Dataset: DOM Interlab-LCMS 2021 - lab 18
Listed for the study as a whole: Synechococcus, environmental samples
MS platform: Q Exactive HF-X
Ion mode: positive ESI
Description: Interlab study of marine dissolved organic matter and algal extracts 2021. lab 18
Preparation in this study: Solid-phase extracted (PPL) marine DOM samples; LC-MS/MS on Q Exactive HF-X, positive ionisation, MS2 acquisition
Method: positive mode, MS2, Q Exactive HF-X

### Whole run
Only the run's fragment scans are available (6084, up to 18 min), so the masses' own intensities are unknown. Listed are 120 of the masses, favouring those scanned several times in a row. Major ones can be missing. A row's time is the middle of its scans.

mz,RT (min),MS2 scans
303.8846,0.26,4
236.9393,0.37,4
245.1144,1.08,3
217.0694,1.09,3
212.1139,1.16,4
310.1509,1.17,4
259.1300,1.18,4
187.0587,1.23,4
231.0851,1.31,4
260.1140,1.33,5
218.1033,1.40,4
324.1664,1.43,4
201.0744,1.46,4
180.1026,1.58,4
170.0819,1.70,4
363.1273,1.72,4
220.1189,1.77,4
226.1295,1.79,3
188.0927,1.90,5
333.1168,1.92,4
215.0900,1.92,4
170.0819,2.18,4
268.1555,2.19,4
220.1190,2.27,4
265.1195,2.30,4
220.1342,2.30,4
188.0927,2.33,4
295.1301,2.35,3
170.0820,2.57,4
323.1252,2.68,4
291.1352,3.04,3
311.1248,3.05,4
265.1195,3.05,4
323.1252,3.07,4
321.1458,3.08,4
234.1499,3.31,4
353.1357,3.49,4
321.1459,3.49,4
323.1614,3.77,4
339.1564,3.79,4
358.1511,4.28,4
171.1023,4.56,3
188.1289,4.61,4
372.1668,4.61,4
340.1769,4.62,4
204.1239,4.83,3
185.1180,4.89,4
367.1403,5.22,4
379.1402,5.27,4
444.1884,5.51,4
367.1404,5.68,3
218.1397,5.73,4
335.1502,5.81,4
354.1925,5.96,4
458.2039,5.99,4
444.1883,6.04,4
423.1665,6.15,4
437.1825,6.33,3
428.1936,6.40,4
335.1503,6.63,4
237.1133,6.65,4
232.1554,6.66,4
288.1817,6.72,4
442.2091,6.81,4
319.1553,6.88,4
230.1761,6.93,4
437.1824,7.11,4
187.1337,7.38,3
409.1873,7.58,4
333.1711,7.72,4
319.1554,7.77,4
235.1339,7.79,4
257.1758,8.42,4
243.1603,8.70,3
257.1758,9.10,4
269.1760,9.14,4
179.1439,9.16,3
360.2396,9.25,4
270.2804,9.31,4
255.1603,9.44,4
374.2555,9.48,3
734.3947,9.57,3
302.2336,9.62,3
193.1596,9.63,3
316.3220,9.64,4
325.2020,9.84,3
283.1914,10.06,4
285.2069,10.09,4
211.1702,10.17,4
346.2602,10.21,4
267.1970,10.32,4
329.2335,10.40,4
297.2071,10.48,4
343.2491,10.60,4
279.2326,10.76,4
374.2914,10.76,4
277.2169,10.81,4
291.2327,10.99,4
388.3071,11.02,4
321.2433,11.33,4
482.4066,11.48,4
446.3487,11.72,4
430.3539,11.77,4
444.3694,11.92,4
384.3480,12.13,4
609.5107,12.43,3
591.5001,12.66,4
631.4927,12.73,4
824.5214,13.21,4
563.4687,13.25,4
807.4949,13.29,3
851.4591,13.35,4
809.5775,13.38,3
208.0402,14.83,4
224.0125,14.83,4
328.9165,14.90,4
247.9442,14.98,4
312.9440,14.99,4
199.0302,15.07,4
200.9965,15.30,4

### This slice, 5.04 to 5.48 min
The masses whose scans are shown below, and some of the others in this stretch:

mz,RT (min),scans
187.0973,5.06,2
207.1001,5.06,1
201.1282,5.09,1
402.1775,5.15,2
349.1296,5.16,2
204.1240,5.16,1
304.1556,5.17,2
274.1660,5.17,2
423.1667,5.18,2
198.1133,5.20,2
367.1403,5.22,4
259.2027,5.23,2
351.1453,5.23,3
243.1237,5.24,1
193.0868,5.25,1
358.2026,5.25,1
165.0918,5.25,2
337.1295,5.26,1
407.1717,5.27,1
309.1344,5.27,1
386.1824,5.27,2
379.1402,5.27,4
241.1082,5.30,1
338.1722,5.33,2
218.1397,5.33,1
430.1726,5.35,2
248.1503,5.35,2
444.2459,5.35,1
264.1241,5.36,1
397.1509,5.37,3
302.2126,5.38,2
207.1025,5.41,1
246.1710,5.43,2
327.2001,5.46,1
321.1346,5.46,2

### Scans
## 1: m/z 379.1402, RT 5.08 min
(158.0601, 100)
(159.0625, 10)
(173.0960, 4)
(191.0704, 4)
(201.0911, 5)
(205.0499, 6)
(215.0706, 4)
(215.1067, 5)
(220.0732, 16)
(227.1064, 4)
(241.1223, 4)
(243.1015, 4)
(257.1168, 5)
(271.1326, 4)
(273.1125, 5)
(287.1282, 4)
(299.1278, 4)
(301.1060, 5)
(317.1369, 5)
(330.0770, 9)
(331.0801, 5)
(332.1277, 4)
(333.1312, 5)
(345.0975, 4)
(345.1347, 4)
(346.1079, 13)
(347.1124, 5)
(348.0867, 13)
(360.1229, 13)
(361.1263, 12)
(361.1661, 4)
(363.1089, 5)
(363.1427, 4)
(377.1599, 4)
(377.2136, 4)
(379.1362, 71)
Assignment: Best ion formula, uncertain: C19H23O8+. This scan alone may not settle the call.

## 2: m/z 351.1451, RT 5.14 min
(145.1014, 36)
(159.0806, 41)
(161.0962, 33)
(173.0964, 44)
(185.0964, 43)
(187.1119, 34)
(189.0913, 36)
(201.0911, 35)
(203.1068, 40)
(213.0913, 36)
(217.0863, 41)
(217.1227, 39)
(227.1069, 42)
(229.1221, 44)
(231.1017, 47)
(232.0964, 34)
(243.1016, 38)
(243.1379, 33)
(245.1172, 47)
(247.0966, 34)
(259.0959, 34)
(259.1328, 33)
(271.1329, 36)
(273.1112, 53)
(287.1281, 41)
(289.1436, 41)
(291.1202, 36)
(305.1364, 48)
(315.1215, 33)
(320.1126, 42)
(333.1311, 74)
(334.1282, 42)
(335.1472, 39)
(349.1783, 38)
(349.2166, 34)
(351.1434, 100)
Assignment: Mass differences fit CH2O2 + H2O to 287.1281, C6H10O5 to 189.0913. Fragments: 245.1172 C15H17O3+, 231.1017 C14H15O3+. Ion C18H23O7+, likely [M+H]+ of C18H22O7; structure open.

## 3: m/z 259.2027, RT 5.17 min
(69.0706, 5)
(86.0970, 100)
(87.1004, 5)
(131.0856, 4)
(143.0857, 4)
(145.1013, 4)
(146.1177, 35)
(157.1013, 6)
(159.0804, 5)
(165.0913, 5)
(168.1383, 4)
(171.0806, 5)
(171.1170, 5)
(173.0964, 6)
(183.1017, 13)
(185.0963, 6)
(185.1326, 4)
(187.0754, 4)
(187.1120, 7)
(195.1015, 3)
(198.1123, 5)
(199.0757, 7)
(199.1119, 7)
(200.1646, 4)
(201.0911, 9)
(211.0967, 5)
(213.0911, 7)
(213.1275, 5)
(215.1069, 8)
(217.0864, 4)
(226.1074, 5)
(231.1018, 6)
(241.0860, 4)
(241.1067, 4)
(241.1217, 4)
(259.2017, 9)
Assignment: Fragments: 146.1177 C7H16NO2+, 86.0970 C5H12N+, 69.0706 C5H9+. Ion C13H27N2O3+, likely [M+H]+ of C13H26N2O3; structure open. Likely class: Carboxylic acids and derivatives.
Candidates for C13H26N2O3 [M+H]+, with the chance of each: 15% Leu-leu-ome, COC(=O)C(CC(C)C)NC(=O)C(N)CC(C)C; 5% methyl 2-(3-isopentylureido)-3-methylpentanoate, CCC(C)C(NC(=O)NCCC(C)C)C(=O)OC; 3% CCC(C)C(NC(=O)C(N)CC(C)C)C(=O)OC (in silico); 77% other

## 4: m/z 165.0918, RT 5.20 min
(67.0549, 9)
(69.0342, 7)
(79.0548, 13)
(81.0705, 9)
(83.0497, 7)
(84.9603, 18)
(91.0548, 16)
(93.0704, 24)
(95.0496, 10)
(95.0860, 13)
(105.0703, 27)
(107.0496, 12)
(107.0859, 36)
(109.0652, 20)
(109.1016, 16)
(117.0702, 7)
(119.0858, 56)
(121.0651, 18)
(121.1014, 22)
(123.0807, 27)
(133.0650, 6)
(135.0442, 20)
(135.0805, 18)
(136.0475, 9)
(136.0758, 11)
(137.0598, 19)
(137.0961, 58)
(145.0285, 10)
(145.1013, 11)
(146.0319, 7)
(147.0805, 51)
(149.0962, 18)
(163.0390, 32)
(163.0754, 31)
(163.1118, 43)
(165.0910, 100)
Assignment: Assigned ions: 147.0805 C10H11O+, 137.0961 C9H13O+, 119.0858 C9H11+, 107.0859 C8H11+. The ion is C10H13O2+.

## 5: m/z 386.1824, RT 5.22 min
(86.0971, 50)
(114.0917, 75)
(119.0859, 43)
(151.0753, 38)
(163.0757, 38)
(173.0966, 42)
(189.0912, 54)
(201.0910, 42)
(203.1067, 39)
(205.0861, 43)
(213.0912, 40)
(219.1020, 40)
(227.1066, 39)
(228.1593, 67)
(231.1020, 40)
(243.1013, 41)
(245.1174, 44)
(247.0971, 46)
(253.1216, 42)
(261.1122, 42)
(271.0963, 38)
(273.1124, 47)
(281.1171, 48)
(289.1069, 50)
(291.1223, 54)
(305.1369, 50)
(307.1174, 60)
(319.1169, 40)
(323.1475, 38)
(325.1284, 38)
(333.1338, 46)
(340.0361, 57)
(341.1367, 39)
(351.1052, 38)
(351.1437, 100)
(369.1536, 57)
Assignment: Mass differences fit H2O + NH3 to 351.1437. Best ion formula, uncertain: C18H28NO8+.

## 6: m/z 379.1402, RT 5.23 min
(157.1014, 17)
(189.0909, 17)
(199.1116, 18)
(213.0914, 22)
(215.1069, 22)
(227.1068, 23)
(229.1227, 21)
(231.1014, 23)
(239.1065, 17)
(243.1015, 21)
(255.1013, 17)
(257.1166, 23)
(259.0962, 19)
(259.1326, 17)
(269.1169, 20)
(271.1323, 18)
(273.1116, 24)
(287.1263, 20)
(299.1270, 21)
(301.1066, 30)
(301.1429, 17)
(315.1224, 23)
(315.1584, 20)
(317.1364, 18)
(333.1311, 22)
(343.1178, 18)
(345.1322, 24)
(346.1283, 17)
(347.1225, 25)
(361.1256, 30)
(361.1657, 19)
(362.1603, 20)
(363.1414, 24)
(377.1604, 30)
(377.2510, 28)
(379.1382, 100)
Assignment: Mass differences fit 2 H2O to 343.1178, CH2O2 + H2O to 315.1224. Assigned product ions: 315.1224 C18H19O5+, 301.1066 C17H17O5+, 273.1116 C16H17O4+, 231.1014 C14H15O3+. The ion is C19H23O8+.

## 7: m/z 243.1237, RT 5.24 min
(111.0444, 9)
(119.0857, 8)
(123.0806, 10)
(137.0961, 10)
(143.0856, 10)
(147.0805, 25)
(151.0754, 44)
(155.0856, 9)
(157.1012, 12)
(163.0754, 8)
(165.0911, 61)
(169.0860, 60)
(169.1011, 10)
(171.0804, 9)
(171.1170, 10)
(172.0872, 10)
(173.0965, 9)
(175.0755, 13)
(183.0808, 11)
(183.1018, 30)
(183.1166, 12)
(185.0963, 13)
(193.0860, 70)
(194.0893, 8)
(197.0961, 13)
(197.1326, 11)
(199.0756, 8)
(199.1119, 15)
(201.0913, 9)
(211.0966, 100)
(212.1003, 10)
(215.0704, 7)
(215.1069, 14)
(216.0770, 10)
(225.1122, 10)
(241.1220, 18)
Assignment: Assigned product ions: 211.0966 C11H15O4+, 193.0860 C11H13O3+, 183.1018 C10H15O3+, 169.0860 C9H13O3+, 165.0911 C10H13O2+, 151.0754 C9H11O2+. Ion C12H19O5+, likely [M+H]+ of C12H18O5; structure open.

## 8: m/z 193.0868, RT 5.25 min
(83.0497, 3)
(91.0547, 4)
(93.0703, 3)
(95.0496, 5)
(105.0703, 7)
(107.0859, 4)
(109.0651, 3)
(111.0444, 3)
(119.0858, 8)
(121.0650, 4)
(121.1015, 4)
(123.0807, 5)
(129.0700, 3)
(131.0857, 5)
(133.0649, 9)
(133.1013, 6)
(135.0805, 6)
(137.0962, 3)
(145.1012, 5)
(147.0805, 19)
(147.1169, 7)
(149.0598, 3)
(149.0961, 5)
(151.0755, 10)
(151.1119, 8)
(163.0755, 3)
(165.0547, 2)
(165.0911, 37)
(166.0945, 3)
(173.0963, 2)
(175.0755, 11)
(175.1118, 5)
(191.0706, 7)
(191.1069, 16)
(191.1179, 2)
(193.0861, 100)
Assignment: Fragment formulas: 165.0911 C10H13O2+, 147.0805 C10H11O+. The ion is C11H13O3+.

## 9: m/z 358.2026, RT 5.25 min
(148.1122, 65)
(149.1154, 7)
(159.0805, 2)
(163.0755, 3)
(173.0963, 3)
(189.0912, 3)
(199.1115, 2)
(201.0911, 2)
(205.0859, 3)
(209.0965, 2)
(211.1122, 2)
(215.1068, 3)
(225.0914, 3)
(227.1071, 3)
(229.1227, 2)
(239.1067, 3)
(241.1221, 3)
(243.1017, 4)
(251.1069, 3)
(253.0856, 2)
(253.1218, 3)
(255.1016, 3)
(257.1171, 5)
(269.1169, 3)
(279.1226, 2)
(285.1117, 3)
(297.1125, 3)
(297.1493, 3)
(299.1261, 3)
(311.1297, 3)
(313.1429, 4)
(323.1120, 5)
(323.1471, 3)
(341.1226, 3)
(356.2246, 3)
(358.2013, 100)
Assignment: Assigned ions: 313.1429 C19H21O4+, 257.1171 C16H17O3+, 243.1017 C15H15O3+, 148.1122 C10H14N+. Best ion formula, uncertain: C21H28NO4+.

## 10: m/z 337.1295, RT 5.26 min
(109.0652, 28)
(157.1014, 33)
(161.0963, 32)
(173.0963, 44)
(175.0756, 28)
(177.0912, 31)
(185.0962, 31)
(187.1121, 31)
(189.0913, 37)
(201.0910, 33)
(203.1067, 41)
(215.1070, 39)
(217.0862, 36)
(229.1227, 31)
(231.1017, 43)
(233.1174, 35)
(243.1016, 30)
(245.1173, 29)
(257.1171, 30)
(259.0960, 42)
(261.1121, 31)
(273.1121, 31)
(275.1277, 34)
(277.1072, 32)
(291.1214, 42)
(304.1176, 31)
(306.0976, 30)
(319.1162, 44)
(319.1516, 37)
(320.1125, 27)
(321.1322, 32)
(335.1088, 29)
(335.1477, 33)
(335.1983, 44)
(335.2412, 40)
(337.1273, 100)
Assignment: Mass differences fit C2H4O2 to 277.1072, CH2O2 + H2O to 273.1121, C6H10O5 to 175.0756, C6H8O6 to 161.0963. Assigned ions: 231.1017 C14H15O3+, 173.0963 C12H13O+. Ion C17H21O7+, likely [M+H]+ of C17H20O7; structure open.

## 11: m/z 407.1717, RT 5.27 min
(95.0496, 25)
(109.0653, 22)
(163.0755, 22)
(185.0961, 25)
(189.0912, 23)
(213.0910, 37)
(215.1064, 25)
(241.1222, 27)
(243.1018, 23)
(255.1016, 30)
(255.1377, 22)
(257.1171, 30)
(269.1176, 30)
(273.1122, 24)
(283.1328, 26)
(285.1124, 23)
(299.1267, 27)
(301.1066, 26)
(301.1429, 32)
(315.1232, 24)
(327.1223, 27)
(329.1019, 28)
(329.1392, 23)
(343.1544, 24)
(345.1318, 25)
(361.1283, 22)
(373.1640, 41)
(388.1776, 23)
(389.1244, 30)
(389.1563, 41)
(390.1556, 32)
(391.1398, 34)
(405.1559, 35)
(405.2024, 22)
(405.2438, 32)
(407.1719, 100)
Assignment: Mass differences fit C2H6O to 361.1283, CH2O2 + H2O to 343.1544. Fragments: 391.1398 C20H23O8+, 301.1429 C18H21O4+, 255.1016 C16H15O3+, 213.0910 C14H13O2+. Best ion formula, uncertain: C21H27O8+.
Candidates for C21H26O8 [M+H]+, with the chance of each: 20% Ailantinol A, COC(=O)C(C)C1CC(=O)OC2CC3C(C)=CC(=O)C(O)C3(C)C3C(=O)OCC213; 80% other

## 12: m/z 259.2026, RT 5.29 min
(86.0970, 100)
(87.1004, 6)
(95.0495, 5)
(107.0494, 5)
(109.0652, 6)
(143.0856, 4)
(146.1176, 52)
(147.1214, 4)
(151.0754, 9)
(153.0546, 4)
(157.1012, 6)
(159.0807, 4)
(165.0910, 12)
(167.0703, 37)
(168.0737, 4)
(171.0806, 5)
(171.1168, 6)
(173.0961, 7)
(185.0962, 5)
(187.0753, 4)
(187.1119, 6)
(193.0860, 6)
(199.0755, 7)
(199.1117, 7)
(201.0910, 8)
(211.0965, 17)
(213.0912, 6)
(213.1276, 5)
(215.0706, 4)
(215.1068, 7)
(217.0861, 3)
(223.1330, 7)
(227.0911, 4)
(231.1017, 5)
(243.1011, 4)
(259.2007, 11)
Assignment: Peaks explained: 146.1176 C7H16NO2+, 109.0652 C7H9O+, 107.0494 C7H7O+, 95.0495 C6H7O+, 86.0970 C5H12N+. Ion C13H27N2O3+, likely [M+H]+ of C13H26N2O3; structure open. Likely class: Carboxylic acids and derivatives.

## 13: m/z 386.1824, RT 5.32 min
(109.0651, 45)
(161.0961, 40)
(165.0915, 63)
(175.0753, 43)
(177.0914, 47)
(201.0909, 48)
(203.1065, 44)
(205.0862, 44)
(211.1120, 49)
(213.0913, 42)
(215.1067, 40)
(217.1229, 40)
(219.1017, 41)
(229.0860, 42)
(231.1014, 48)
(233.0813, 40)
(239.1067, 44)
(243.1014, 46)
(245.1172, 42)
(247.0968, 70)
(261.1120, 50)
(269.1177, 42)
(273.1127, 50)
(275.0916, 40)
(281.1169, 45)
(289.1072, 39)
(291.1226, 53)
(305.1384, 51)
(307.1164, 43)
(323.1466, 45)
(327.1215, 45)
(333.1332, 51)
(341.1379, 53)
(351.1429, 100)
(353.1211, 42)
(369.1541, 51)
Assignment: Mass differences fit NH3 to 369.1541. Assigned product ions: 369.1541 C18H25O8+, 333.1332 C18H21O6+, 305.1384 C17H21O5+, 291.1226 C16H19O5+, 273.1127 C16H17O4+, 165.0915 C10H13O2+. Best ion formula, uncertain: C18H28NO8+.
Candidates for C18H24O8 [M+NH4]+, with the chance of each: 13% CC1=CC2OC3C(OC(=O)C(C)O)CC(C)(C34CO4)C2(CO)C(O)C1=O; 13% CC(=O)OC1CC(O)C2OC3C=C(C)C(=O)C(O)C3(CO)C1(C)C21CO1; 74% other

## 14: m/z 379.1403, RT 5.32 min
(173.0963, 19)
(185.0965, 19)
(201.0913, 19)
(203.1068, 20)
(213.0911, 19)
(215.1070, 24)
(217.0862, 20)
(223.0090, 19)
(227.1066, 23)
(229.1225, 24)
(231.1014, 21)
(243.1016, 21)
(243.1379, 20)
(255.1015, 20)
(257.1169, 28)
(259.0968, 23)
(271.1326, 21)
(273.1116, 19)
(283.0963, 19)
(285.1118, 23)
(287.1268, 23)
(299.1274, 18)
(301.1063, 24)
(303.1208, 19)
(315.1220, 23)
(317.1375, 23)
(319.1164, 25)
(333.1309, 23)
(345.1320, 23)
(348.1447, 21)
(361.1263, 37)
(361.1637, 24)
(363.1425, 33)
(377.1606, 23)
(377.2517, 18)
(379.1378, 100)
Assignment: Mass differences fit C6H10O5 to 217.0862, C6H8O6 to 203.1068. Assigned ions: 257.1169 C16H17O3+, 215.1070 C14H15O2+. Ion C19H23O8+, likely [M+H]+ of C19H22O8; structure open.

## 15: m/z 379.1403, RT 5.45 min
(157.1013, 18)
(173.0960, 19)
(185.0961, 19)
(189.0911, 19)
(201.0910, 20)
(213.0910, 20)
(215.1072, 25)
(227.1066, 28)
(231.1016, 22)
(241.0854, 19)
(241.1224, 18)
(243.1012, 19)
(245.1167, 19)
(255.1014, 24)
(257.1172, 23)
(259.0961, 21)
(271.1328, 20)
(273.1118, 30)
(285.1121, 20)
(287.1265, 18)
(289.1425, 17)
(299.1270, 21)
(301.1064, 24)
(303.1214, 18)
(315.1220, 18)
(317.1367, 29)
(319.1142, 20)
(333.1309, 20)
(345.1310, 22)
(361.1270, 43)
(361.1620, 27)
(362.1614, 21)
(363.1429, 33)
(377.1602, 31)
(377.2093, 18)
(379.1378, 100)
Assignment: Fragments: 273.1118 C16H17O4+, 257.1172 C16H17O3+, 255.1014 C16H15O3+, 231.1016 C14H15O3+, 227.1066 C15H15O2+, 215.1072 C14H15O2+. Ion C19H23O8+, likely [M+H]+ of C19H22O8; structure open.

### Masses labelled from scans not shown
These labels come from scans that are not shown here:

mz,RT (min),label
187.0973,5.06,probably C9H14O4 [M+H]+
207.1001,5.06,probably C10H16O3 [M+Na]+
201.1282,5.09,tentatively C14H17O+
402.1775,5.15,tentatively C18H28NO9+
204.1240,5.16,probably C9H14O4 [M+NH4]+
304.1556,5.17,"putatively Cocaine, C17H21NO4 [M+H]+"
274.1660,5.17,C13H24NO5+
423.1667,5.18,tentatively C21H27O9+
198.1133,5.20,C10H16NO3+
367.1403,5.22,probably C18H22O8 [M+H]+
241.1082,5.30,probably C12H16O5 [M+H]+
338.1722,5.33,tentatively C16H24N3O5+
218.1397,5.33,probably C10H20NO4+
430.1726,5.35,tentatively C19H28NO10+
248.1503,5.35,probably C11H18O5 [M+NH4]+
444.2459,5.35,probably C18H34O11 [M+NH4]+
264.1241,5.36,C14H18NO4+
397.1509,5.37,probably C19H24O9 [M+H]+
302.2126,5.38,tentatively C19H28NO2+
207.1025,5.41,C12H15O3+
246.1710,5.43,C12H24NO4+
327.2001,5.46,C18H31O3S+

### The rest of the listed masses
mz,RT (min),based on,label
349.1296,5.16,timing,probably [M+H-H2O]+ of the molecule that gives 367.1403 (C18H22O8)
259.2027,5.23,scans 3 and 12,probably C13H26N2O3 [M+H]+
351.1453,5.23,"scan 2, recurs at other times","probably C18H22O7 [M+H]+ (perhaps background, or a peak's tail)"
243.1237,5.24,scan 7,probably C12H18O5 [M+H]+
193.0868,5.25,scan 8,C11H13O3+
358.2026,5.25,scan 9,tentatively C21H28NO4+
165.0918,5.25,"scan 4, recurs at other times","C10H13O2+ (perhaps background, or a peak's tail)"
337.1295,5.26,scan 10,probably C17H20O7 [M+H]+
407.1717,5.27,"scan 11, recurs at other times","tentatively C21H27O8+ (perhaps background, or a peak's tail)"
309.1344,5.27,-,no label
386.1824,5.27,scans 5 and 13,tentatively C18H28NO8+
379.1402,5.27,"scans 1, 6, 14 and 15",probably C19H22O8 [M+H]+
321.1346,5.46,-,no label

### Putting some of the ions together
- At 5.22 min, 2 masses probably come from one molecule, C18H22O8: 367.1403 [M+H]+ and 349.1296 [M+H-H2O]+.